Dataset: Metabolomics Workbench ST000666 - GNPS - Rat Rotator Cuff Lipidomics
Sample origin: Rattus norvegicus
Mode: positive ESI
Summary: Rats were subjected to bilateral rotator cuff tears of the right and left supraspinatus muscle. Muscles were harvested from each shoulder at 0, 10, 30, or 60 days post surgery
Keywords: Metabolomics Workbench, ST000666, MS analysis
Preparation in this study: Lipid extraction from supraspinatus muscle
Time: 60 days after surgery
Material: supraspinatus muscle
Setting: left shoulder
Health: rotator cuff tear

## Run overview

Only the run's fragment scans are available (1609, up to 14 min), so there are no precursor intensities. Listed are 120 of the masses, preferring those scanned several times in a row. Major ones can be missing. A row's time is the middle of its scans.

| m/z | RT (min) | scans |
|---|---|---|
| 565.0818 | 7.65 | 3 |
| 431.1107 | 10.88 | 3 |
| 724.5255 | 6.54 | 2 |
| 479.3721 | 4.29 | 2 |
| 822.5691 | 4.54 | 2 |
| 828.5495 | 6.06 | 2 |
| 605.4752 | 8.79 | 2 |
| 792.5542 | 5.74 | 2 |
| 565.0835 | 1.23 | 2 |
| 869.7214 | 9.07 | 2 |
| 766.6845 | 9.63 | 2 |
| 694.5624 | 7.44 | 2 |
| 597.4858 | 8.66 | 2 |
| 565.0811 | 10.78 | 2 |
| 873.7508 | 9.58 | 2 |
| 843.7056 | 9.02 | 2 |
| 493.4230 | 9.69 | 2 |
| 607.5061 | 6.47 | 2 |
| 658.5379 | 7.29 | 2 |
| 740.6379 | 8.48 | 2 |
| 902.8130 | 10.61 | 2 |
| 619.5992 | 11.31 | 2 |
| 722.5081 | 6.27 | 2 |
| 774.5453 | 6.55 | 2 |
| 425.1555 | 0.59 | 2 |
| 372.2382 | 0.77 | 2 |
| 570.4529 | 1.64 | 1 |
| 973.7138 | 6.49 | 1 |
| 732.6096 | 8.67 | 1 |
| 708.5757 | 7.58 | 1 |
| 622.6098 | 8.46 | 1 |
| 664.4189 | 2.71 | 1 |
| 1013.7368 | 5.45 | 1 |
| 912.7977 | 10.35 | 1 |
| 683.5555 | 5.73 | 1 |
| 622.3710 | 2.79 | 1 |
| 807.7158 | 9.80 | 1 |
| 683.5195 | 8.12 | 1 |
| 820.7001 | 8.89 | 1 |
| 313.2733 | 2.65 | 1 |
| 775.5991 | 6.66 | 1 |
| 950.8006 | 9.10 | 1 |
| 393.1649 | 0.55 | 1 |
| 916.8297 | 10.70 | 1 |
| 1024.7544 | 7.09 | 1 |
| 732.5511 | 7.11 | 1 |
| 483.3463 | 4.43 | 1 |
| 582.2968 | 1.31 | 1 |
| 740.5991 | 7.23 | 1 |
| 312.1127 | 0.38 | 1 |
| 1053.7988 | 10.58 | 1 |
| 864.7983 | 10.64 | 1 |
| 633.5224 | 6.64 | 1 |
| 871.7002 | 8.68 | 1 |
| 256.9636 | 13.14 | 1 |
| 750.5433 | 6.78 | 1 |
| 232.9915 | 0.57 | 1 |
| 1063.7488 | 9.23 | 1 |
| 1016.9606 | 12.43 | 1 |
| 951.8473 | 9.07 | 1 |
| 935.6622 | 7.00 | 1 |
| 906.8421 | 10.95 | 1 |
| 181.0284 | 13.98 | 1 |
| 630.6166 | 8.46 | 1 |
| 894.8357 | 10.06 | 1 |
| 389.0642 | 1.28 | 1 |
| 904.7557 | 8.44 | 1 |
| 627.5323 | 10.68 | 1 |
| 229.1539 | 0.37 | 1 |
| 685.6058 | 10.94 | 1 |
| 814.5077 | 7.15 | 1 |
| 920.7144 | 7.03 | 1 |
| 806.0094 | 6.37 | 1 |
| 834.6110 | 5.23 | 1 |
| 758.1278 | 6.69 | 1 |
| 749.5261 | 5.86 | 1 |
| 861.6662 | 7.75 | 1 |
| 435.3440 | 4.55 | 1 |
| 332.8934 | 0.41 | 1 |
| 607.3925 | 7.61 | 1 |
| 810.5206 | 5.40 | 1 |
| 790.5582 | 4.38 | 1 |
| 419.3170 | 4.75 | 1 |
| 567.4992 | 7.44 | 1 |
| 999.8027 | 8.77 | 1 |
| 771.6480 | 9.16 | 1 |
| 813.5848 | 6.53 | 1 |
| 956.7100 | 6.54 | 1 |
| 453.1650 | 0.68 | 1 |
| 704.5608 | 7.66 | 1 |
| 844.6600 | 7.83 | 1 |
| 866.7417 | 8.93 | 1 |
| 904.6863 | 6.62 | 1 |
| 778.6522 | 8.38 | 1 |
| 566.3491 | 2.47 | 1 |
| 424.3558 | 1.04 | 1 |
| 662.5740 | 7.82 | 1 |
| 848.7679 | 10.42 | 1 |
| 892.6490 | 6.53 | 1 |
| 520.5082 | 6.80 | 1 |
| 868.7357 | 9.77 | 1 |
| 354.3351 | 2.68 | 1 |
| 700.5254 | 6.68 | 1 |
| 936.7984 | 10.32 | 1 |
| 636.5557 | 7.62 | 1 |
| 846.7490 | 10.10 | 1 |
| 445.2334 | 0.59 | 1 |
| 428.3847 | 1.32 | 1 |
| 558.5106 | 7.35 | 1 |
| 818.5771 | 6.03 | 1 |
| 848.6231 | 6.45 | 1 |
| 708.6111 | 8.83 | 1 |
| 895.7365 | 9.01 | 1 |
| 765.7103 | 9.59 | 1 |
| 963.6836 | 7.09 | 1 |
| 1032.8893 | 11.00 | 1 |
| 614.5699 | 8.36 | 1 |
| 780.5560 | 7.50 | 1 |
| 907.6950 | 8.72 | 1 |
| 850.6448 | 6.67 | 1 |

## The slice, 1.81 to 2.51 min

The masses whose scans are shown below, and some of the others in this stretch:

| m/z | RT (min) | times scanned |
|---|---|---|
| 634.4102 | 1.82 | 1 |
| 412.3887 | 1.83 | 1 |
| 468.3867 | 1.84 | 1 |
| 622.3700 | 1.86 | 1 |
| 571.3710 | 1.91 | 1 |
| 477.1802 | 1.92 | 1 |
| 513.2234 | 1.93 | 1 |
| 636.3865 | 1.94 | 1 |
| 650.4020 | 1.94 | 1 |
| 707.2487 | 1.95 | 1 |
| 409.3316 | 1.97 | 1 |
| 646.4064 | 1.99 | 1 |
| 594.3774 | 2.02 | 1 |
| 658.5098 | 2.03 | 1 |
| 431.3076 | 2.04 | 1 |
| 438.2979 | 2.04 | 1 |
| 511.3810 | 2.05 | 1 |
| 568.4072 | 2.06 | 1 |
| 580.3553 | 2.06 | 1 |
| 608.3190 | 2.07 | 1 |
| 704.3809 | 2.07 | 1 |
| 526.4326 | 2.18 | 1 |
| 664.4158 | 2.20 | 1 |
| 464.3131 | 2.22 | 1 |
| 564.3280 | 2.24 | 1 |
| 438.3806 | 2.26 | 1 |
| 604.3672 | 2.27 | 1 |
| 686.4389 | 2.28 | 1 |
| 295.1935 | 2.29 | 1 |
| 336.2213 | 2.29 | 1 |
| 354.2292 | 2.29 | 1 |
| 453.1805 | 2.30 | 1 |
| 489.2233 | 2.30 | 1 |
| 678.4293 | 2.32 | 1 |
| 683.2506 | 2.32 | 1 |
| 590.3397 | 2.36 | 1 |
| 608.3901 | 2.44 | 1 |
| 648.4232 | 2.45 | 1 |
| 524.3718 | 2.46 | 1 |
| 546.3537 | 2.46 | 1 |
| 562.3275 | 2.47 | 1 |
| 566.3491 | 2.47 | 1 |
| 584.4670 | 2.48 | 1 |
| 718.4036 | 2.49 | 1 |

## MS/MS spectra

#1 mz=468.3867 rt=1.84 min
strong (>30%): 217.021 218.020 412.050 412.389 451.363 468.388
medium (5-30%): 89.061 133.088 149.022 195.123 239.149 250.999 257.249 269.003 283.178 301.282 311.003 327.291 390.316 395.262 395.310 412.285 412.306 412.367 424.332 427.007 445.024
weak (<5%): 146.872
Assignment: Ion formula C24H54NO7+; adduct and structure open. A better scan would help confirm this.

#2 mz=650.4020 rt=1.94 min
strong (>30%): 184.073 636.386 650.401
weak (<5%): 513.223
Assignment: Ion formula probably C32H61NO10P+. Confidence 0.61.
Fragment ions:
  184.073 C5H15NO4P+
  636.386 C31H59NO10P+ (loss of CH2)
  650.401 precursor

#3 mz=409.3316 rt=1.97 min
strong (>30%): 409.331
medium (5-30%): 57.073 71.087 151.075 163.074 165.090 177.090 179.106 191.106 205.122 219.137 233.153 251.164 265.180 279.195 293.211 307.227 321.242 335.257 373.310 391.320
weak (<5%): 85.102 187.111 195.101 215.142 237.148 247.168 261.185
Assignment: Formula only (level 4): ion C25H45O4+; adduct uncertain.
Fragment ions:
  85.102 C6H13+
  151.075 C9H11O2+
  165.090 C10H13O2+
  177.090 C11H13O2+
  179.106 C11H15O2+
  187.111 C13H15O+
  191.106 C12H15O2+
  195.101 C11H15O3+
  205.122 C13H17O2+
  215.142 C15H19O+
  219.137 C14H19O2+
  237.148 C14H21O3+
  251.164 C15H23O3+
  265.180 C16H25O3+
  279.195 C17H27O3+
  293.211 C18H29O3+
  307.227 C19H31O3+
  321.242 C20H33O3+ (loss of C5H12O)
  335.257 C21H35O3+ (loss of C4H10O)
  373.310 C25H41O2+ (loss of 2 H2O)
  391.320 C25H43O3+ (loss of H2O)
  409.331 precursor

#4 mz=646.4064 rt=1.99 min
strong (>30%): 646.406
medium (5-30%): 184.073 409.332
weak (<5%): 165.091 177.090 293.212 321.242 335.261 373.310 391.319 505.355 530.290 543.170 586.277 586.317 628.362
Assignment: Tentatively the lipid PS O-27:3 (C33H60NO9P, [M+H]+). Confidence 0.50.
Fragment ions:
  177.090 C11H13O2+
  184.073 C5H15NO4P+
  391.319 C25H43O3+
  409.332 C25H45O4+
  505.355 C30H49O6+
  646.406 precursor

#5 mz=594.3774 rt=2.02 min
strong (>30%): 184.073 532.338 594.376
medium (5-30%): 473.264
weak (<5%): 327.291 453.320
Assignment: Tentatively the lipid PC 21:1;O (C29H56NO9P, [M+H]+). A better scan would help confirm this. Confidence 0.67.
Fragment ions:
  184.073 C5H15NO4P+
  327.291 C20H39O3+
  453.320 C26H45O6+
  532.338 C27H51NO7P+ (loss of C2H6O2)
  594.376 precursor

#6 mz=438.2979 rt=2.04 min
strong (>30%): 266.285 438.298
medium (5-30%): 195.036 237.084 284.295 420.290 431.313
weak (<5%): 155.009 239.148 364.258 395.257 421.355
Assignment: [M+H]+ of C21H44NO6P. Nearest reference: LPE O-16:1; the fit is partial.
Fragment ions:
  266.285 C18H36N+
  284.295 C18H38NO+
  420.290 C21H43NO5P+ (loss of H2O)
  438.298 precursor

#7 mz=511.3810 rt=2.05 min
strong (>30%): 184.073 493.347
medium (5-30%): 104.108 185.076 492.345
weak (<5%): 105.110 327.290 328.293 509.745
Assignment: Likely formula C25H52NO6P ([M+NH4]+, ion C25H56N2O6P+). Confidence 0.74. Class: Glycerophospholipids.
Fragment ions:
  104.108 C5H14NO+
  184.073 C5H15NO4P+

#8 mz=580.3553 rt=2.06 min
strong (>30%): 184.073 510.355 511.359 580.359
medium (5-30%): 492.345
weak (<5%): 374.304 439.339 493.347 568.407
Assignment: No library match. Candidate ion formulas, none certain: C28H51N3NaO8+, score 0.12.

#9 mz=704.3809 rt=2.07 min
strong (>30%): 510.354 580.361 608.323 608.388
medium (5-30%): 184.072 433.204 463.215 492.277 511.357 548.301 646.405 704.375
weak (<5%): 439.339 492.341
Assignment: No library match. Candidate ion formulas, none certain: C38H58NO9S+, score 0.15.

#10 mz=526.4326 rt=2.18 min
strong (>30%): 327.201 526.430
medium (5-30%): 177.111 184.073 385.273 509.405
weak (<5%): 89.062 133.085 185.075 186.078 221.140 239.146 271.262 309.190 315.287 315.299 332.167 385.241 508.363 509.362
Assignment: Ion formula probably C27H60NO8+. Confidence 0.58.
Chance of each structure for C27H56O8 [M+NH4]+:
  CCCCCCCCCCCCCOCCOCCOCCOCCOCCOCCOCCO 24%
  CC(C)CCCCCCCCCCOCCOCCOCCOCCOCCOCCOCCO 5%
  none of these 71%
Fragment ions:
  271.262 C17H35O2+
  327.201 C14H31O8+
  509.405 C27H57O8+ (loss of NH3)
  526.430 precursor

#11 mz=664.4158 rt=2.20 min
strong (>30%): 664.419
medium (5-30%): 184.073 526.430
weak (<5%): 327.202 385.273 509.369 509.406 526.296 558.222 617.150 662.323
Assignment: Ion formula probably C33H63NO10P+.

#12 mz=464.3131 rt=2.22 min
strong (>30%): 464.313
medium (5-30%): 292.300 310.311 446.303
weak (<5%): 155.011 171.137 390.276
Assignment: [M+H]+ of LPE O-18:2, C23H46NO6P. Confidence 0.95.
Fragment ions:
  292.300 C20H38N+
  310.311 C20H40NO+
  390.276 C20H41NO4P+ (loss of C3H6O2)
  446.303 C23H45NO5P+ (loss of H2O)
  464.313 precursor

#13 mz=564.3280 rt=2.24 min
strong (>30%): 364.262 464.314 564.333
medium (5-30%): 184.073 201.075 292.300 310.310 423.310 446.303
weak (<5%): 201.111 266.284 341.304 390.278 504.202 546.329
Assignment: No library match. Candidate ion formulas, none certain: C27H51NO9P+, score 0.49. Losses from the precursor: C2H8NO4P to 423.310.

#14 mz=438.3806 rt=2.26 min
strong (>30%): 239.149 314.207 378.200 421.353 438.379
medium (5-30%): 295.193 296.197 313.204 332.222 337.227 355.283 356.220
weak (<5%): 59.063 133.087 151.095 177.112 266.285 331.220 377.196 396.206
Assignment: Likely formula C23H48O6 ([M+NH4]+, ion C23H52NO6+).

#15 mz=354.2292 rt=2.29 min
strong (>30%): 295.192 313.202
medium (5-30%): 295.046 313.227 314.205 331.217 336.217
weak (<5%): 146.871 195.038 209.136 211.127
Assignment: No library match. Formula: undetermined.

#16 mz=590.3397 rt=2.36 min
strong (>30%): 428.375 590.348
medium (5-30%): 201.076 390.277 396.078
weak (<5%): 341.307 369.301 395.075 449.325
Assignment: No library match. Candidate ion formulas, none certain: C27H54NNaO9P+, score 0.16.

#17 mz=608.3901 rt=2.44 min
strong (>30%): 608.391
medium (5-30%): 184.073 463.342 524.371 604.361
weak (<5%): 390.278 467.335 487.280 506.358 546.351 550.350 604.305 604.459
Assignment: Tentatively the lipid PC 22:1;O (C30H58NO9P, [M+H]+). Confidence 0.70.
Fragment ions:
  184.073 C5H15NO4P+
  390.278 C20H41NO4P+
  463.342 C28H47O5+
  467.335 C27H47O6+
  506.358 C26H53NO6P+
  524.371 C26H55NO7P+ (loss of C4H4O2)
  608.391 precursor

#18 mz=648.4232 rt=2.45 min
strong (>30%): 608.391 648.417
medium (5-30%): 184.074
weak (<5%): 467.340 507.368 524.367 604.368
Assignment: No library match. Candidate ion formulas, none certain: C40H58NO6+, score 0.25.

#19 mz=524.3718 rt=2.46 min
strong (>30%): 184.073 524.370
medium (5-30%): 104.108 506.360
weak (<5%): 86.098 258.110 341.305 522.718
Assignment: [M+H]+ of LPC 18:0, C26H54NO7P (rule-based lipid annotation).
Fragment ions:
  104.108 C5H14NO+
  184.073 C5H15NO4P+
  341.305 C21H41O3+
  506.360 C26H53NO6P+ (loss of H2O)
  524.370 precursor

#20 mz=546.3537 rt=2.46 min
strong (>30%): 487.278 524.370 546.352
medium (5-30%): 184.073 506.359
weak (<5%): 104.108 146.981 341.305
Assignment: Elutes with scan 19, and the two masses fit one molecule, C26H54NO7P, as [M+H]+ there and [M+Na]+ here. Likely the lipid LPC 18:0 or its isomer PC O-18:0 (C26H54NO7P, [M+Na]+). Confidence 0.75.
Fragment ions:
  104.108 C5H14NO+
  146.981 C2H5NaO4P+
  341.305 C21H41O3+
  487.278 C23H45NaO7P+ (loss of C3H9N)
  546.352 precursor

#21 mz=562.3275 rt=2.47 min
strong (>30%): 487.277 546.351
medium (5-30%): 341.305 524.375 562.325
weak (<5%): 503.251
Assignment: Comes out with scan 19, and together they fit one molecule, C26H54NO7P, as [M+H]+ there and [M+K]+ here. So this ion is probably C26H54KNO7P+.

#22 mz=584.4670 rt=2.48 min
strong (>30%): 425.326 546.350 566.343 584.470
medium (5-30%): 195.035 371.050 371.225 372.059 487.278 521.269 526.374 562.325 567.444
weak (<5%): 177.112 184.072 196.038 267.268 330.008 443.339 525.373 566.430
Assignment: Ion formula probably C30H66NO9+. A better scan would help confirm this. Much of the strong signal is not assigned to this ion.

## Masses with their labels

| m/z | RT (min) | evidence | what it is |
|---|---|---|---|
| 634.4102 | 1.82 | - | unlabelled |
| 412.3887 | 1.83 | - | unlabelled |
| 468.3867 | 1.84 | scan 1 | probably C24H54NO7+ |
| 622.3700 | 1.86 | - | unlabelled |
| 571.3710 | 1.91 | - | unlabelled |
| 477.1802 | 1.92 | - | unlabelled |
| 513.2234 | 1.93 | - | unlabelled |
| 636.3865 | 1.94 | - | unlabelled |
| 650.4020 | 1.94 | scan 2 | tentatively C32H61NO10P+ |
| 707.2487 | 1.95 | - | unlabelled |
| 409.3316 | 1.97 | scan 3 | C25H45O4+ |
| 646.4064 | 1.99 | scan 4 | tentatively PS O-27:3, C33H60NO9P [M+H]+ |
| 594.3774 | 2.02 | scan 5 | tentatively PC 21:1;O, C29H56NO9P [M+H]+ |
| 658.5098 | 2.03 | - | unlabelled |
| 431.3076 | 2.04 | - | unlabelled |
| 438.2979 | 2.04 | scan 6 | tentatively LPE O-16:1 or an isomer, C21H44NO6P [M+H]+ |
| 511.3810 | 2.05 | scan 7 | probably C25H52NO6P [M+NH4]+ |
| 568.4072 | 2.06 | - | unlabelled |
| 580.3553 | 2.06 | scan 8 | unlabelled |
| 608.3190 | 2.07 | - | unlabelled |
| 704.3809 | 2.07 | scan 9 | unlabelled |
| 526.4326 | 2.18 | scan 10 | tentatively C27H60NO8+ |
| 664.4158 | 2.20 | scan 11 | tentatively C33H63NO10P+ |
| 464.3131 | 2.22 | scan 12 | LPE O-18:2, C23H46NO6P [M+H]+ |
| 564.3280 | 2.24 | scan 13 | unlabelled |
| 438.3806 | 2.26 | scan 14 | probably C23H48O6 [M+NH4]+ |
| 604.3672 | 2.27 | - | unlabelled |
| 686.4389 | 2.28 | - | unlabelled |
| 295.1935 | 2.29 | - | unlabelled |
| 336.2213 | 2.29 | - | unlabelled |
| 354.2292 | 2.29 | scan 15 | unlabelled |
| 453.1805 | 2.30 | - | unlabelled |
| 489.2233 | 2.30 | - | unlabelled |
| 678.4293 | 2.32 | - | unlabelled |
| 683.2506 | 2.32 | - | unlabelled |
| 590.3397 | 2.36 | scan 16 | unlabelled |
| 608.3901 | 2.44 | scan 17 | tentatively PC 22:1;O, C30H58NO9P [M+H]+ |
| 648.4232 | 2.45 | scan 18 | unlabelled |
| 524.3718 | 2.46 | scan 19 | LPC 18:0, C26H54NO7P [M+H]+ |
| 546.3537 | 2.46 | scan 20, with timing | probably [M+Na]+ of the molecule that gives 524.3718 (LPC 18:0) |
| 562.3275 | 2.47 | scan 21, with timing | probably [M+K]+ of the molecule that gives 524.3718 (LPC 18:0) |
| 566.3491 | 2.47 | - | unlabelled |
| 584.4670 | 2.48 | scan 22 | tentatively C30H66NO9+ (the spectrum may be mixed) |
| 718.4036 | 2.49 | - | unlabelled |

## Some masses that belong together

- At 2.46 min, 3 masses probably come from one molecule, LPC 18:0 (C26H54NO7P): 524.3718 [M+H]+, 546.3537 [M+Na]+ and 562.3275 [M+K]+.